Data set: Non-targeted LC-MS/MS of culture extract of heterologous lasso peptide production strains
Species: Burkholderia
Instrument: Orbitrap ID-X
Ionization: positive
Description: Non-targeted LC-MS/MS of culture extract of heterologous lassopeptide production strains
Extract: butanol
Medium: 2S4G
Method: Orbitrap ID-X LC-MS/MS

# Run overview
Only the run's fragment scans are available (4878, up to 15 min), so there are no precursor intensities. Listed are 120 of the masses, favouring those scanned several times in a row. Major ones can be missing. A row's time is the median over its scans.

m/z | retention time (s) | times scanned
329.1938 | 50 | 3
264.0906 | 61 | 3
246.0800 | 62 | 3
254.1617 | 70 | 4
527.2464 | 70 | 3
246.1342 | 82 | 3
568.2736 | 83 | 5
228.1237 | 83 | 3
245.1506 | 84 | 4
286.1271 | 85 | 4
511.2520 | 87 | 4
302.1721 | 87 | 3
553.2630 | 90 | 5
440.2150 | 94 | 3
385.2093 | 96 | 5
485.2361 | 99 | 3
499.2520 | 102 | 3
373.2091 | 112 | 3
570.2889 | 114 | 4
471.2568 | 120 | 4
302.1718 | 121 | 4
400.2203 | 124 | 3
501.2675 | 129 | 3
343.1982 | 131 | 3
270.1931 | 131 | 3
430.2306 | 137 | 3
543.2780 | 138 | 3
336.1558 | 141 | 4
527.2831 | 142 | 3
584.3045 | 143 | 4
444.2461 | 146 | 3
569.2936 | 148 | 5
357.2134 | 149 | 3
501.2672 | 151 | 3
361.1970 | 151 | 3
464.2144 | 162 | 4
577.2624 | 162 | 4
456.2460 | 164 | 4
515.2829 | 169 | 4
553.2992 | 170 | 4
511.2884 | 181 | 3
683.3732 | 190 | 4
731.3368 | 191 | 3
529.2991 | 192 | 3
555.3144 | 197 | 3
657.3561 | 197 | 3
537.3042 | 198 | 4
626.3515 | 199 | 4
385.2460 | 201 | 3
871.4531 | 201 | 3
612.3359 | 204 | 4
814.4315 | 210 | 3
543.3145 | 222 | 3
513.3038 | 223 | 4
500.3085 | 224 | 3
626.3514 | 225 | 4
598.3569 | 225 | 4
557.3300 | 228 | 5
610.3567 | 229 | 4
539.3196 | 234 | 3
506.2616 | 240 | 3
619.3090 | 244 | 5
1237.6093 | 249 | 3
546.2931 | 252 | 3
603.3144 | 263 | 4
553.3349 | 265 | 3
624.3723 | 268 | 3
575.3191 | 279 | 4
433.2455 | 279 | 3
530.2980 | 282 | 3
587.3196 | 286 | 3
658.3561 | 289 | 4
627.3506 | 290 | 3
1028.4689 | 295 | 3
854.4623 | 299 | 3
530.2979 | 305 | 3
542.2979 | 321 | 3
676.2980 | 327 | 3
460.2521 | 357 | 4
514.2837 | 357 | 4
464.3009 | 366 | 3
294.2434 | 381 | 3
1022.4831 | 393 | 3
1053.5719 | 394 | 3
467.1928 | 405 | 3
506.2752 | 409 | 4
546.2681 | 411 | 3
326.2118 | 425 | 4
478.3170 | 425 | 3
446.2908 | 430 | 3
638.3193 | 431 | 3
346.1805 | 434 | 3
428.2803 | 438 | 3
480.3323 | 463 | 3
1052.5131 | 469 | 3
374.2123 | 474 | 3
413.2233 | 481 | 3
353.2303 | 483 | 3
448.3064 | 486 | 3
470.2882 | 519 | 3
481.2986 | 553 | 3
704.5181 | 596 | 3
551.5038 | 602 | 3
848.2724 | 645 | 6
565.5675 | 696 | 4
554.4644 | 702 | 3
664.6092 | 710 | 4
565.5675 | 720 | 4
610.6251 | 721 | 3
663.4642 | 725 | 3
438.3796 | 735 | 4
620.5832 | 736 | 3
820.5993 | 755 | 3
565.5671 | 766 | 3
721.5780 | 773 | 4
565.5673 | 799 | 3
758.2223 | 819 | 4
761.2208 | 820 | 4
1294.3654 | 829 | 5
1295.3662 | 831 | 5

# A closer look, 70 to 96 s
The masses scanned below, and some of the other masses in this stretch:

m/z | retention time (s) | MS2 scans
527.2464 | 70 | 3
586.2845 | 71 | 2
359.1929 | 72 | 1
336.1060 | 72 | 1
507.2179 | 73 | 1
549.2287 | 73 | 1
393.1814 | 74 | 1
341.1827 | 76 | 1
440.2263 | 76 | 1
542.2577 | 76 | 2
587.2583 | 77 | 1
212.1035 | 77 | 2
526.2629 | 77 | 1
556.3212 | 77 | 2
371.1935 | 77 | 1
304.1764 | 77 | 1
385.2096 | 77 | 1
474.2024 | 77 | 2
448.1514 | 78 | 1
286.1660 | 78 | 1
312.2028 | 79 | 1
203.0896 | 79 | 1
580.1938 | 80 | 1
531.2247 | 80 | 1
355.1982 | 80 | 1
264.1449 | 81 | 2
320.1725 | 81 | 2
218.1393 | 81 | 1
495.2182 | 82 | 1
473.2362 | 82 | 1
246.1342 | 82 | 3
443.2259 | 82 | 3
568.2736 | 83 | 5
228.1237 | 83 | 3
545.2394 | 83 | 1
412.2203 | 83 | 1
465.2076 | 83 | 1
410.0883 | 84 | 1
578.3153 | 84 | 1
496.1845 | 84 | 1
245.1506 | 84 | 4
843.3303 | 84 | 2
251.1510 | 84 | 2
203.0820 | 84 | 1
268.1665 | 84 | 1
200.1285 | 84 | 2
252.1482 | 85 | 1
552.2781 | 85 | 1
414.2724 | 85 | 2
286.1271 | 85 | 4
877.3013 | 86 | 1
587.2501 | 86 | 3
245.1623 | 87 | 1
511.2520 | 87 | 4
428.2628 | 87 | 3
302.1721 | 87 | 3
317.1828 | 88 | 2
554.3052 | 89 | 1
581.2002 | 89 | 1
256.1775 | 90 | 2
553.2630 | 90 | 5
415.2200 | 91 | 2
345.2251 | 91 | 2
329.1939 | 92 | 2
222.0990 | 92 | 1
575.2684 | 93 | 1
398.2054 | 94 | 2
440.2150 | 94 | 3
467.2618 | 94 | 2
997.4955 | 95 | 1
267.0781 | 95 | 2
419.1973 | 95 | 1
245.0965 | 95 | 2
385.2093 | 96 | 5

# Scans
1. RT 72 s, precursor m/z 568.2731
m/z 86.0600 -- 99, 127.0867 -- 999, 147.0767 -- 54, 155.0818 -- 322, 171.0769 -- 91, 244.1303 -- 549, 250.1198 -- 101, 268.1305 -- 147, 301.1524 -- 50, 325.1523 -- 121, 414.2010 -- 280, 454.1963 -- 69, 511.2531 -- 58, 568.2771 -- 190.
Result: C24H38N7O9+; most likely C24H37N7O9 as [M+H]+. No structure assigned. Class: Polypeptides.
Assigned peaks:
86.0600 C4H8NO+
127.0867 C6H11N2O+
147.0767 C5H11N2O3+
155.0818 C7H11N2O2+
171.0769 C7H11N2O3+
568.2771 C24H38N7O9+ (precursor)

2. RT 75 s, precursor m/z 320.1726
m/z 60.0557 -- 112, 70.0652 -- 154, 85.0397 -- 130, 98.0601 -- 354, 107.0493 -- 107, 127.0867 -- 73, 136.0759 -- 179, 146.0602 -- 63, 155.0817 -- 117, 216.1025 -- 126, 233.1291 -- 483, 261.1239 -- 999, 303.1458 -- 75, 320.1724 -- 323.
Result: [M+H]+ of C15H21N5O3; a weak lead is N=C(N)NCCCC1NC(=O)C(Cc2ccc(O)cc2)NC1=O or something close to it.
Assigned peaks:
70.0652 C4H8N+
85.0397 C3H5N2O+
98.0601 C5H8NO+
107.0493 C7H7O+
127.0867 C6H11N2O+
136.0759 C8H10NO+
146.0602 C9H8NO+
155.0817 C7H11N2O2+
216.1025 C13H14NO2+
233.1291 C13H17N2O2+ (C2H5N3O lost)
261.1239 C14H17N2O3+ (CH5N3 lost)
303.1458 C15H19N4O3+ (NH3 lost)
320.1724 C15H22N5O3+ (precursor)

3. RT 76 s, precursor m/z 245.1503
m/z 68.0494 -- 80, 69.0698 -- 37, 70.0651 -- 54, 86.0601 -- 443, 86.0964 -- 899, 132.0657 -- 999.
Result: Likely CC(C)CC(N)C(=O)N1CC(O)CC1C(=O)O or a close isomer (C11H20N2O4, [M+H]+).
Assigned peaks:
68.0494 C4H6N+
70.0651 C4H8N+
86.0601 C4H8NO+
86.0964 C5H12N+
132.0657 C5H10NO3+

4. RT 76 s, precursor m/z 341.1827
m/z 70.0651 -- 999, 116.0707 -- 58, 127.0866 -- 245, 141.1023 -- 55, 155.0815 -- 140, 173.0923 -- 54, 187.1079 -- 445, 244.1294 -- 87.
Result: Likely CC(NC(=O)C1CCCN1C(=O)CNC(=O)C1CCCN1)C(=O)O or a close isomer (C15H24N4O5, [M+H]+).
Assigned peaks:
70.0651 C4H8N+
116.0707 C5H10NO2+
127.0866 C6H11N2O+
141.1023 C7H13N2O+
155.0815 C7H11N2O2+
173.0923 C7H13N2O3+
187.1079 C8H15N2O3+
244.1294 C10H18N3O4+ (C5H7NO lost)

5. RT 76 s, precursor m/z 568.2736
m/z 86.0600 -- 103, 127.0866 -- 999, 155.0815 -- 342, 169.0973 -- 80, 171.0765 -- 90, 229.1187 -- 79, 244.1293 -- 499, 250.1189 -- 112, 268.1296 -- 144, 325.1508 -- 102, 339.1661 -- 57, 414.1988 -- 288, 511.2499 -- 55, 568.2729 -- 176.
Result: C24H38N7O9+; most likely C24H37N7O9 as [M+H]+. No structure assigned.
Assigned peaks:
86.0600 C4H8NO+
127.0866 C6H11N2O+
155.0815 C7H11N2O2+
169.0973 C8H13N2O2+
171.0765 C7H11N2O3+
229.1187 C10H17N2O4+
244.1293 C10H18N3O4+
250.1189 C12H16N3O3+
414.1988 C17H28N5O7+
511.2499 C22H35N6O8+ (C2H3NO lost)
568.2729 C24H38N7O9+ (precursor)

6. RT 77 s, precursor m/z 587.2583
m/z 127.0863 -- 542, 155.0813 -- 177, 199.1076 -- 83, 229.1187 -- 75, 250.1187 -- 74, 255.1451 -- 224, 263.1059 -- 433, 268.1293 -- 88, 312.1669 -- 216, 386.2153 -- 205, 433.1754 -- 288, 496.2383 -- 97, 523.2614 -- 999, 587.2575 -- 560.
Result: Ion formula probably C23H39N8O8S+.
Assigned peaks:
127.0863 C6H11N2O+
155.0813 C7H11N2O2+
250.1187 C12H16N3O3+
268.1293 C12H18N3O4+
312.1669 C13H22N5O4+
386.2153 C15H28N7O5+
433.1754 C17H29N4O7S+
523.2614 C22H35N8O7+ (CH4OS lost)
587.2575 C23H39N8O8S+ (precursor)

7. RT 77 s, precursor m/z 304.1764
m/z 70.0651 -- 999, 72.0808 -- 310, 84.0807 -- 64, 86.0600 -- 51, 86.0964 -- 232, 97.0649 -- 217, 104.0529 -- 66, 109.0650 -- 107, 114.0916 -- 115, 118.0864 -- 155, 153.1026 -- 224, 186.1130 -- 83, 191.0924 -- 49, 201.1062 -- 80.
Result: Ion formula probably C14H26NO6+. The call may need more than this one scan.
Assigned peaks:
70.0651 C4H8N+
72.0808 C4H10N+
84.0807 C5H10N+
86.0600 C4H8NO+
86.0964 C5H12N+
97.0649 C6H9O+
109.0650 C7H9O+
114.0916 C6H12NO+
118.0864 C5H12NO2+
186.1130 C9H16NO3+
191.0924 C8H15O5+

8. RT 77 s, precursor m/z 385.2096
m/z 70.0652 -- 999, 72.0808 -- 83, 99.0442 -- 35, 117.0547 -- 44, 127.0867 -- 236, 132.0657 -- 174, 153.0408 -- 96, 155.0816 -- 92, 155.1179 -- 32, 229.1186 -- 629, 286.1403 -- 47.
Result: C17H29N4O6+; most likely C17H28N4O6 as [M+H]+. No structure assigned.
Assigned peaks:
70.0652 C4H8N+
72.0808 C4H10N+
117.0547 C5H9O3+
127.0867 C6H11N2O+
132.0657 C5H10NO3+
153.0408 C5H5N4O2+
155.0816 C7H11N2O2+
229.1186 C10H17N2O4+
286.1403 C12H20N3O5+ (C5H9NO lost)
Ranked candidates for C17H28N4O6 [M+H]+:
CC(C)C(N)C(=O)NCC(=O)N1CCCC1C(=O)N1CC(O)CC1C(=O)O (in silico), p=0.19
none of these, p=0.81

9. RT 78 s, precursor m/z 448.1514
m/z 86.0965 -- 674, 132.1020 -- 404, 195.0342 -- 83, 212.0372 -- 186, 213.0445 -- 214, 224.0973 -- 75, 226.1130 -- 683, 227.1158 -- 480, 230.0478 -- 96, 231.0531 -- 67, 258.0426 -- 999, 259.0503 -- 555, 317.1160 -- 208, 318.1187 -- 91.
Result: Fragments with one fitting formula: 132.1020 C6H14NO2+, 86.0965 C5H12N+. Possible markers: 86.0965 (leucine or isoleucine immonium). No confident formula. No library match.

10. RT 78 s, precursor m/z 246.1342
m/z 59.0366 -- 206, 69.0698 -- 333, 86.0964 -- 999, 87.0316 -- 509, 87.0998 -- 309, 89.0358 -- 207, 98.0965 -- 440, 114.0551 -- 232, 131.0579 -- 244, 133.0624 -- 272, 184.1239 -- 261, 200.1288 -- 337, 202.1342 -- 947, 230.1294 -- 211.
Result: Ion formula probably C11H20NO5+.
Assigned peaks:
69.0698 C5H9+
86.0964 C5H12N+
98.0965 C6H12N+
114.0551 C5H8NO2+
200.1288 C10H18NO3+ (CH2O2 lost)

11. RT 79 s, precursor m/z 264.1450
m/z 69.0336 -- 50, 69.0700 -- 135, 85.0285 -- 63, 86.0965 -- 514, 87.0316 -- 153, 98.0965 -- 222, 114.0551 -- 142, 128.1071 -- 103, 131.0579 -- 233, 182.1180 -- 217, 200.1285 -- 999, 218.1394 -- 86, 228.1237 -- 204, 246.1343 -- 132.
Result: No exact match. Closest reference: a known compound, CC(C)(C)C(N)C(=O)OCC(=O)C(O)C(O)C(O)CO ([M+H]+ 294.1547), shifted by -30.0106 (-CH2O). Likely C11H21NO6, observed as [M+H]+. Treat the relationship as a lead only.
Assigned peaks:
69.0700 C5H9+
85.0285 C4H5O2+
86.0965 C5H12N+
98.0965 C6H12N+
128.1071 C7H14NO+
182.1180 C10H16NO2+
200.1285 C10H18NO3+ (CH2O2 + H2O lost)
218.1394 C10H20NO4+ (CH2O2 lost)
228.1237 C11H18NO4+ (2 H2O lost)
246.1343 C11H20NO5+ (H2O lost)

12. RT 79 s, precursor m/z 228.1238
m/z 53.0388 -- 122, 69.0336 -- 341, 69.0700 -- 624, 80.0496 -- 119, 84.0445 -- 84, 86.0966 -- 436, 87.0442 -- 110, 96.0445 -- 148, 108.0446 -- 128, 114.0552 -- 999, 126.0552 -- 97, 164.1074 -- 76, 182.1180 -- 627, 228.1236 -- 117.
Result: Elutes with scan 11, and together they fit one molecule, C11H21NO6, as [M+H]+ there and [M+H-2H2O]+ here. So this ion is probably C11H18NO4+.
Assigned peaks:
53.0388 C4H5+
69.0336 C4H5O+
69.0700 C5H9+
80.0496 C5H6N+
84.0445 C4H6NO+
86.0966 C5H12N+
87.0442 C4H7O2+
96.0445 C5H6NO+
108.0446 C6H6NO+
114.0552 C5H8NO2+
126.0552 C6H8NO2+
164.1074 C10H14NO+ (CH2O2 + H2O lost)
182.1180 C10H16NO2+ (CH2O2 lost)
228.1236 C11H18NO4+ (precursor)

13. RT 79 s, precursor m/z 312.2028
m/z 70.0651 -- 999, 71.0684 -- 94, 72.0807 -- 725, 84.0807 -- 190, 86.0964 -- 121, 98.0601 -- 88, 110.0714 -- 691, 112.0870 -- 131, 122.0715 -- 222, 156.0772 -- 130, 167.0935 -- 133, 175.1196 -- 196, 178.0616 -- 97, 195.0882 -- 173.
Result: Fragments with one fitting formula: 122.0715 C6H8N3+, 112.0870 C5H10N3+, 110.0714 C5H8N3+, 98.0601 C5H8NO+, 86.0964 C5H12N+, 84.0807 C5H10N+, 72.0807 C4H10N+, 70.0651 C4H8N+. Possible markers: 110.0714 (histidine immonium), 84.0807 (lysine or pipecolate immonium), 70.0651 (proline immonium). No confident formula. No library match.

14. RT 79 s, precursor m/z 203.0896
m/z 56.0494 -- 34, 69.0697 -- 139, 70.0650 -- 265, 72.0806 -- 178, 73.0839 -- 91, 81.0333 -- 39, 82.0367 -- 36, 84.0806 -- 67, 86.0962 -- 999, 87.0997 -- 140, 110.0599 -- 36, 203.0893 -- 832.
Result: Fragments with one fitting formula: 84.0806 C5H10N+, 72.0806 C4H10N+, 70.0650 C4H8N+, 69.0697 C5H9+. Possible markers: 70.0650 (proline immonium). No confident formula. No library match.

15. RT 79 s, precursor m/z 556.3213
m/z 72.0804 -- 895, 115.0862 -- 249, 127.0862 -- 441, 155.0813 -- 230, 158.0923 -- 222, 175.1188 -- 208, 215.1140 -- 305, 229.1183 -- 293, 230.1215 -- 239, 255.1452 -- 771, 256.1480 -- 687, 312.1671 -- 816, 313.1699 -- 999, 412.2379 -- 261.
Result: C23H42N9O7+; most likely C23H41N9O7 as [M+H]+. No structure assigned.
Assigned peaks:
72.0804 C4H10N+
115.0862 C5H11N2O+
127.0862 C6H11N2O+
155.0813 C7H11N2O2+
158.0923 C6H12N3O2+
175.1188 C6H15N4O2+
215.1140 C8H15N4O3+
229.1183 C10H17N2O4+
255.1452 C11H19N4O3+
312.1671 C13H22N5O4+

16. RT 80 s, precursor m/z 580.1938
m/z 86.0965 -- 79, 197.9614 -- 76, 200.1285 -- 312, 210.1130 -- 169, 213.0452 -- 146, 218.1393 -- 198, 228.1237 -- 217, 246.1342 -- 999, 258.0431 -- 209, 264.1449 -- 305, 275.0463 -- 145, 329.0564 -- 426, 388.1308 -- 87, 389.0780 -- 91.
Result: Fragments with one fitting formula: 86.0965 C5H12N+. Tentative formulas, best first: C29H30N3O10+, score 0.14; C30H34N3O5S2+, score 0.09. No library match.

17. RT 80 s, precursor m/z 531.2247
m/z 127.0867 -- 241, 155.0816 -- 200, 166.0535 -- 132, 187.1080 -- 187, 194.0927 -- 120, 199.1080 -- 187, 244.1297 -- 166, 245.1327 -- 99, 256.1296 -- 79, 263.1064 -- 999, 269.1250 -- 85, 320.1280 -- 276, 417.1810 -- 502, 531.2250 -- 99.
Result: C21H35N6O8S+; most likely C21H34N6O8S as [M+H]+. No structure assigned.
Assigned peaks:
127.0867 C6H11N2O+
155.0816 C7H11N2O2+
166.0535 C5H12NO3S+
187.1080 C8H15N2O3+
194.0927 C9H12N3O2+
199.1080 C9H15N2O3+
244.1297 C10H18N3O4+
256.1296 C11H18N3O4+
269.1250 C11H17N4O4+
417.1810 C17H29N4O6S+
531.2250 C21H35N6O8S+ (precursor)

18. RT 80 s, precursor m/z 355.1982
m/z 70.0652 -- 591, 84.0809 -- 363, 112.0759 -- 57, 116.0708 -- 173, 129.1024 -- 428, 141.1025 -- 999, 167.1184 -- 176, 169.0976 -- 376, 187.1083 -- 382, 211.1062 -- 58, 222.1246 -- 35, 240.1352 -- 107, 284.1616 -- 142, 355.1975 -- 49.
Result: Likely CC(N)C(=O)N1CCCC1C(=O)NC(C)C(=O)N1CCCC1C(=O)O or a close isomer (C16H26N4O5, [M+H]+). Class: Polypeptides.
Assigned peaks:
70.0652 C4H8N+
84.0809 C5H10N+
112.0759 C6H10NO+
116.0708 C5H10NO2+
129.1024 C6H13N2O+
141.1025 C7H13N2O+
167.1184 C9H15N2O+
169.0976 C8H13N2O2+
187.1083 C8H15N2O3+
240.1352 C11H18N3O3+
284.1616 C13H22N3O4+ (C3H5NO lost)
355.1975 C16H27N4O5+ (precursor)

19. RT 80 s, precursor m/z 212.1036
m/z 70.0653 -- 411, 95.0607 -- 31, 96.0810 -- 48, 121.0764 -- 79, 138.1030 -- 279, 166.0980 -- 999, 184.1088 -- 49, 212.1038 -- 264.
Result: C9H14N3O3+; most likely C9H13N3O3 as [M+H]+. No structure assigned. Class: Carboxylic acids and derivatives.
Assigned peaks:
70.0653 C4H8N+
96.0810 C6H10N+
121.0764 C7H9N2+ (C2H5NO3 lost)
138.1030 C7H12N3+ (C2H2O3 lost)
166.0980 C8H12N3O+ (CH2O2 lost)
184.1088 C8H14N3O2+ (CO lost)
212.1038 C9H14N3O3+ (precursor)

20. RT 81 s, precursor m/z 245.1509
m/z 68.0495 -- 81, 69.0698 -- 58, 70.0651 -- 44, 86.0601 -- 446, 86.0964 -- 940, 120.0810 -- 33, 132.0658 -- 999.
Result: [M+H]+ of C11H20N2O4; a weak lead is CC(C)CC(N)C(=O)N1CC(O)CC1C(=O)O or something close to it.
Assigned peaks:
68.0495 C4H6N+
69.0698 C5H9+
70.0651 C4H8N+
86.0601 C4H8NO+
86.0964 C5H12N+
132.0658 C5H10NO3+

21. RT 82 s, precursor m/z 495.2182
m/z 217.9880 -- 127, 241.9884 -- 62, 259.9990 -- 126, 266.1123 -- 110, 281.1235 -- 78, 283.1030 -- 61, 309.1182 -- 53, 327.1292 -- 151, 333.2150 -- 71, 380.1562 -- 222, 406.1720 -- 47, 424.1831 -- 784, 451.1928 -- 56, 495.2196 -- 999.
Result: C19H32N6NaO8+; most likely C19H32N6O8 as [M+Na]+. No structure assigned. This ion alone may not settle the call.
Assigned peaks:
259.9990 C4H5N4NaO8+•
283.1030 C11H15N4O5+
333.2150 C17H30N2NaO3+
380.1562 C16H22N5O6+
406.1720 C18H24N5O6+
424.1831 C18H26N5O7+
495.2196 C19H32N6NaO8+ (precursor)

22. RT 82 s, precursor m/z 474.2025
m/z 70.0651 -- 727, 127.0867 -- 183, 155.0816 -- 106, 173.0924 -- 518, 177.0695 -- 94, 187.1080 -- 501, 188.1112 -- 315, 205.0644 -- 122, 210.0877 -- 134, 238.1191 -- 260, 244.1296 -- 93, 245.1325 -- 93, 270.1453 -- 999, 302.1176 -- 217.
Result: Fragments with one fitting formula: 173.0924 C7H13N2O3+, 155.0816 C7H11N2O2+, 127.0867 C6H11N2O+, 70.0651 C4H8N+. Possible markers: 70.0651 (proline immonium). Tentative formulas, best first: C27H28N3O5+, score 0.28; C19H32N5O7S+, score 0.14. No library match.

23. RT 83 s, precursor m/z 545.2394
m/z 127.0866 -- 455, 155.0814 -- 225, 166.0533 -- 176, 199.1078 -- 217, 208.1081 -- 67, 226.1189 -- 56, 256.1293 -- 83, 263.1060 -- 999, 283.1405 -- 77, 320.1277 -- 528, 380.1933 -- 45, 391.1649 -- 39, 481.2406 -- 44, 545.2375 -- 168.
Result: Fragments with one fitting formula: 155.0814 C7H11N2O2+, 127.0866 C6H11N2O+. No confident formula. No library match.

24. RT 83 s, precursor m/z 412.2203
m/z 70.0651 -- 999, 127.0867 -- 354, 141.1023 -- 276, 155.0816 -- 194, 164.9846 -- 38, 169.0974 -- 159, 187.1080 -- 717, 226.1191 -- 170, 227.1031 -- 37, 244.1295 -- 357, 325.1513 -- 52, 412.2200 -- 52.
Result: C18H30N5O6+; most likely C18H29N5O6 as [M+H]+. No structure assigned.
Assigned peaks:
70.0651 C4H8N+
127.0867 C6H11N2O+
141.1023 C7H13N2O+
155.0816 C7H11N2O2+
169.0974 C8H13N2O2+
187.1080 C8H15N2O3+
226.1191 C10H16N3O3+
244.1295 C10H18N3O4+
325.1513 C14H21N4O5+ (C4H9NO lost)
412.2200 C18H30N5O6+ (precursor)
Ranked candidates for C18H29N5O6 [M+H]+:
CC(NC(=O)C1CCCN1C(=O)CNC(=O)C(C)NC(=O)C1CCCN1)C(=O)O (in silico), p=0.14
none of these, p=0.86

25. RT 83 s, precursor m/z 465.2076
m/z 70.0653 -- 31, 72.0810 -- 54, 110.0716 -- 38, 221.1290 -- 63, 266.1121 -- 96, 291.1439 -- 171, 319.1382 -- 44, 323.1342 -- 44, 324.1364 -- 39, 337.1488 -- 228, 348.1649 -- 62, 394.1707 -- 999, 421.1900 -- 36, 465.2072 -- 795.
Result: C18H30N6NaO7+; most likely C18H30N6O7 as [M+Na]+. No structure assigned. This ion alone may not settle the call.
Assigned peaks:
72.0810 C4H10N+
221.1290 C12H17N2O2+
266.1121 C10H17N3NaO4+
319.1382 C13H20N4NaO4+
337.1488 C13H22N4NaO5+
348.1649 C14H23N5NaO4+
465.2072 C18H30N6NaO7+ (precursor)

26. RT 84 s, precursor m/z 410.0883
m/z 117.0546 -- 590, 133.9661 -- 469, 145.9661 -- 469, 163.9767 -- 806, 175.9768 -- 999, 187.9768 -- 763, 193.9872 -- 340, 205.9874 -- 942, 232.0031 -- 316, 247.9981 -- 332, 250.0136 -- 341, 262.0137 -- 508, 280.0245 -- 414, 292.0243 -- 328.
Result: Likely iron adduct ion: FeC14H26O10+.

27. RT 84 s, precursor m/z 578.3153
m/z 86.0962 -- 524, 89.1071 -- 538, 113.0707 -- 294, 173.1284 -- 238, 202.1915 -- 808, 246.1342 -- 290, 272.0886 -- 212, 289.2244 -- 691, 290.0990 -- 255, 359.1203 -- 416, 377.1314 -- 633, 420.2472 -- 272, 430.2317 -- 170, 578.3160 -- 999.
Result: [M+H]+ of C23H43N7O10; a weak lead is CC(C)CC(NC(=O)C(CO)NC(=O)C(NC(=O)C(N)CCCN(O)C=O)C(O)C(=O)O)C(=O)NCCCCN or something close to it.
Assigned peaks:
86.0962 C5H12N+
89.1071 C4H13N2+
113.0707 C5H9N2O+
173.1284 C8H17N2O2+
202.1915 C10H24N3O+
289.2244 C13H29N4O3+
359.1203 C13H19N4O8+
377.1314 C13H21N4O9+
578.3160 C23H44N7O10+ (precursor)
Ranked candidates for C23H43N7O10 [M+H]+:
CC(C)CC(NC(=O)C(CO)NC(=O)C(NC(=O)C(N)CCCN(O)C=O)C(O)C(=O)O)C(=O)NCCCCN, p=0.24
none of these, p=0.76

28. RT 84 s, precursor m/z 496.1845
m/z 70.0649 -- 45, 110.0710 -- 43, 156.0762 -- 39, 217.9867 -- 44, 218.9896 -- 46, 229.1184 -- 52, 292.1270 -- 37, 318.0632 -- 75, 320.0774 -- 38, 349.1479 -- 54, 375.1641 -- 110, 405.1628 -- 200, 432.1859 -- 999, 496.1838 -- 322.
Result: Ion formula probably C19H31N5NaO7S+.
Assigned peaks:
70.0649 C4H8N+
110.0710 C5H8N3+
217.9867 C5H4N3O5S+
229.1184 C10H17N2O4+
349.1479 C14H22N4NaO5+
375.1641 C16H24N4NaO5+
405.1628 C18H26N2NaO7+ (CH5N3S lost)
432.1859 C18H27N5NaO6+ (CH4OS lost)
496.1838 C19H31N5NaO7S+ (precursor)

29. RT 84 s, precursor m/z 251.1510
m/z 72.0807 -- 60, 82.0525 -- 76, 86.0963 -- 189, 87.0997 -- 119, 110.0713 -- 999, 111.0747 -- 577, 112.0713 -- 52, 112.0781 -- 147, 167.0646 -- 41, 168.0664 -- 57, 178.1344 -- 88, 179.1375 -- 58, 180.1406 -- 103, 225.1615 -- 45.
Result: Ion formula probably C12H19N4O2+. Class: Carboxylic acids and derivatives.
Assigned peaks:
72.0807 C4H10N+
86.0963 C5H12N+
110.0713 C5H8N3+
178.1344 C10H16N3+ (C2H3NO2 lost)

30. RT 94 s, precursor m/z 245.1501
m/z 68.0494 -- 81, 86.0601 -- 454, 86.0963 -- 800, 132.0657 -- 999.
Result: Likely CC(C)CC(N)C(=O)N1CC(O)CC1C(=O)O or a close isomer (C11H20N2O4, [M+H]+).
Assigned peaks:
68.0494 C4H6N+
86.0601 C4H8NO+
86.0963 C5H12N+
132.0657 C5H10NO3+

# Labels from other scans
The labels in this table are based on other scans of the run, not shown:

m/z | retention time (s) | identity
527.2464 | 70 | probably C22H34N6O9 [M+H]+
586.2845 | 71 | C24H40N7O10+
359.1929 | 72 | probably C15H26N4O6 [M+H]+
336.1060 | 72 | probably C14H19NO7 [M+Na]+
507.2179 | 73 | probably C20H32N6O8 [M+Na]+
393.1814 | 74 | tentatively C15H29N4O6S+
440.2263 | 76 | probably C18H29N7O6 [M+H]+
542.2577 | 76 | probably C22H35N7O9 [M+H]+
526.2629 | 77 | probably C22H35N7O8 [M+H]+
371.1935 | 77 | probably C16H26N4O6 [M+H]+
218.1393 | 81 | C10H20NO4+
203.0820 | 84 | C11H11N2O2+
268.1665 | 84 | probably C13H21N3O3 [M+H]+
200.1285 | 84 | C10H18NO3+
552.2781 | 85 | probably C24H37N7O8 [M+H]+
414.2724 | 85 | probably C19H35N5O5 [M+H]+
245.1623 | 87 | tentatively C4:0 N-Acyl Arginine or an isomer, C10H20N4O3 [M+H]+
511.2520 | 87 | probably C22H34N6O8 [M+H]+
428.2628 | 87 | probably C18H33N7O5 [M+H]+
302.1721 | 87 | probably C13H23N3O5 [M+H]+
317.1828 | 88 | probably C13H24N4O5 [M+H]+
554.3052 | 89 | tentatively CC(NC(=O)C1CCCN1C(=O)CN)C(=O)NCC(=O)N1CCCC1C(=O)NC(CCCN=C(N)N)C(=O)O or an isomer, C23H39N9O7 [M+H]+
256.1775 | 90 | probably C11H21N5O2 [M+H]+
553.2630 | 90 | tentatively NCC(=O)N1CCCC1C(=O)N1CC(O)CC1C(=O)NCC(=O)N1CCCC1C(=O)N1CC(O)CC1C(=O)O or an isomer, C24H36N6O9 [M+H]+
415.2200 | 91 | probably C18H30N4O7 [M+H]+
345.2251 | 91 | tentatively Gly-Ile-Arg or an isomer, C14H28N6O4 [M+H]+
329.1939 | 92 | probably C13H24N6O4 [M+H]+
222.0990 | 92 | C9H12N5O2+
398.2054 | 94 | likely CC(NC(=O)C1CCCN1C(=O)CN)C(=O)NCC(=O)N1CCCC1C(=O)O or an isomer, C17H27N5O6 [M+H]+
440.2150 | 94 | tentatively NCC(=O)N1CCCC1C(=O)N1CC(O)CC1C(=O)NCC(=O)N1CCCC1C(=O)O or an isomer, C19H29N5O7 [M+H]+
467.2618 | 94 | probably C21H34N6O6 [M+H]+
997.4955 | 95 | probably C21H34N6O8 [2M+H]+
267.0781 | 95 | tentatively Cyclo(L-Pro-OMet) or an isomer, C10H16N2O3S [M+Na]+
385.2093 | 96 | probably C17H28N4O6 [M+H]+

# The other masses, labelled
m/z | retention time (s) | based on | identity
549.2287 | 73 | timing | probably [M+Na]+ of the molecule that gives 527.2464 (C22H34N6O9)
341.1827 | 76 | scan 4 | likely CC(NC(=O)C1CCCN1C(=O)CNC(=O)C1CCCN1)C(=O)O or an isomer, C15H24N4O5 [M+H]+
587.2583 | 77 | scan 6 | tentatively C23H39N8O8S+
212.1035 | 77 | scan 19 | probably C9H13N3O3 [M+H]+
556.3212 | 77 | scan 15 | probably C23H41N9O7 [M+H]+
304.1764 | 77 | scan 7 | tentatively C14H26NO6+
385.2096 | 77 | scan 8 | probably C17H28N4O6 [M+H]+
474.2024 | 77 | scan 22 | unknown
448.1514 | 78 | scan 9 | unknown
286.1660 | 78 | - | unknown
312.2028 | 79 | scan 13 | unknown
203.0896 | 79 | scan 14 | unknown
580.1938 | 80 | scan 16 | unknown
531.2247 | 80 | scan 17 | probably C21H34N6O8S [M+H]+
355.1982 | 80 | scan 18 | likely CC(N)C(=O)N1CCCC1C(=O)NC(C)C(=O)N1CCCC1C(=O)O or an isomer, C16H26N4O5 [M+H]+
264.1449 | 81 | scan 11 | probably C11H21NO6 [M+H]+
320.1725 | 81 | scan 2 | tentatively N=C(N)NCCCC1NC(=O)C(Cc2ccc(O)cc2)NC1=O or an isomer, C15H21N5O3 [M+H]+
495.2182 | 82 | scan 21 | probably C19H32N6O8 [M+Na]+
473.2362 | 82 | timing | probably [M+H]+ of the molecule that gives 495.2182 (C19H32N6O8)
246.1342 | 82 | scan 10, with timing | probably [M+H-H2O]+ of the molecule that gives 264.1449 (C11H21NO6)
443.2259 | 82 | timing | probably [M+H]+ of the molecule that gives 465.2076 (C18H30N6O7)
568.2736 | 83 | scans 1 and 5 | probably C24H37N7O9 [M+H]+
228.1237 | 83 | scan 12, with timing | probably [M+H-2H2O]+ of the molecule that gives 264.1449 (C11H21NO6)
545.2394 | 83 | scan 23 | unknown
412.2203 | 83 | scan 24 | probably C18H29N5O6 [M+H]+
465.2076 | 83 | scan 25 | probably C18H30N6O7 [M+Na]+
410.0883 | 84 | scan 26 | probably an iron adduct ion
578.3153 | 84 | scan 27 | tentatively CC(C)CC(NC(=O)C(CO)NC(=O)C(NC(=O)C(N)CCCN(O)C=O)C(O)C(=O)O)C(=O)NCCCCN or an isomer, C23H43N7O10 [M+H]+
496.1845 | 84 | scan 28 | tentatively C19H31N5NaO7S+
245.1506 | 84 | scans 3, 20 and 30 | likely CC(C)CC(N)C(=O)N1CC(O)CC1C(=O)O or an isomer, C11H20N2O4 [M+H]+
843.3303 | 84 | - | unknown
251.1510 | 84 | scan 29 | tentatively C12H19N4O2+
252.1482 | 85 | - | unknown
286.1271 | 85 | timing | probably [M+Na]+ of the molecule that gives 264.1449 (C11H21NO6)
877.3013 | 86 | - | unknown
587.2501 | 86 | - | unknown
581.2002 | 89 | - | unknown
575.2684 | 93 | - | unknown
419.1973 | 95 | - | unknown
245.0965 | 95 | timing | probably [M+H]+ of the molecule that gives 267.0781 (tentatively Cyclo(L-Pro-OMet) or an isomer)

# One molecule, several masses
- At 70 s, 2 masses probably come from one molecule, C22H34N6O9: 527.2464 [M+H]+ and 549.2287 [M+Na]+.
- At 81 s, 4 masses probably come from one molecule, C11H21NO6: 264.1449 [M+H]+, 286.1271 [M+Na]+, 246.1342 [M+H-H2O]+ and 228.1237 [M+H-2H2O]+.
- At 82 s, 2 masses probably come from one molecule, C19H32N6O8: 495.2182 [M+Na]+ and 473.2362 [M+H]+.
- At 83 s, 2 masses probably come from one molecule, C18H30N6O7: 465.2076 [M+Na]+ and 443.2259 [M+H]+.
- At 95 s, 2 masses probably come from one molecule, tentatively Cyclo(L-Pro-OMet) or an isomer (C10H16N2O3S): 267.0781 [M+Na]+ and 245.0965 [M+H]+.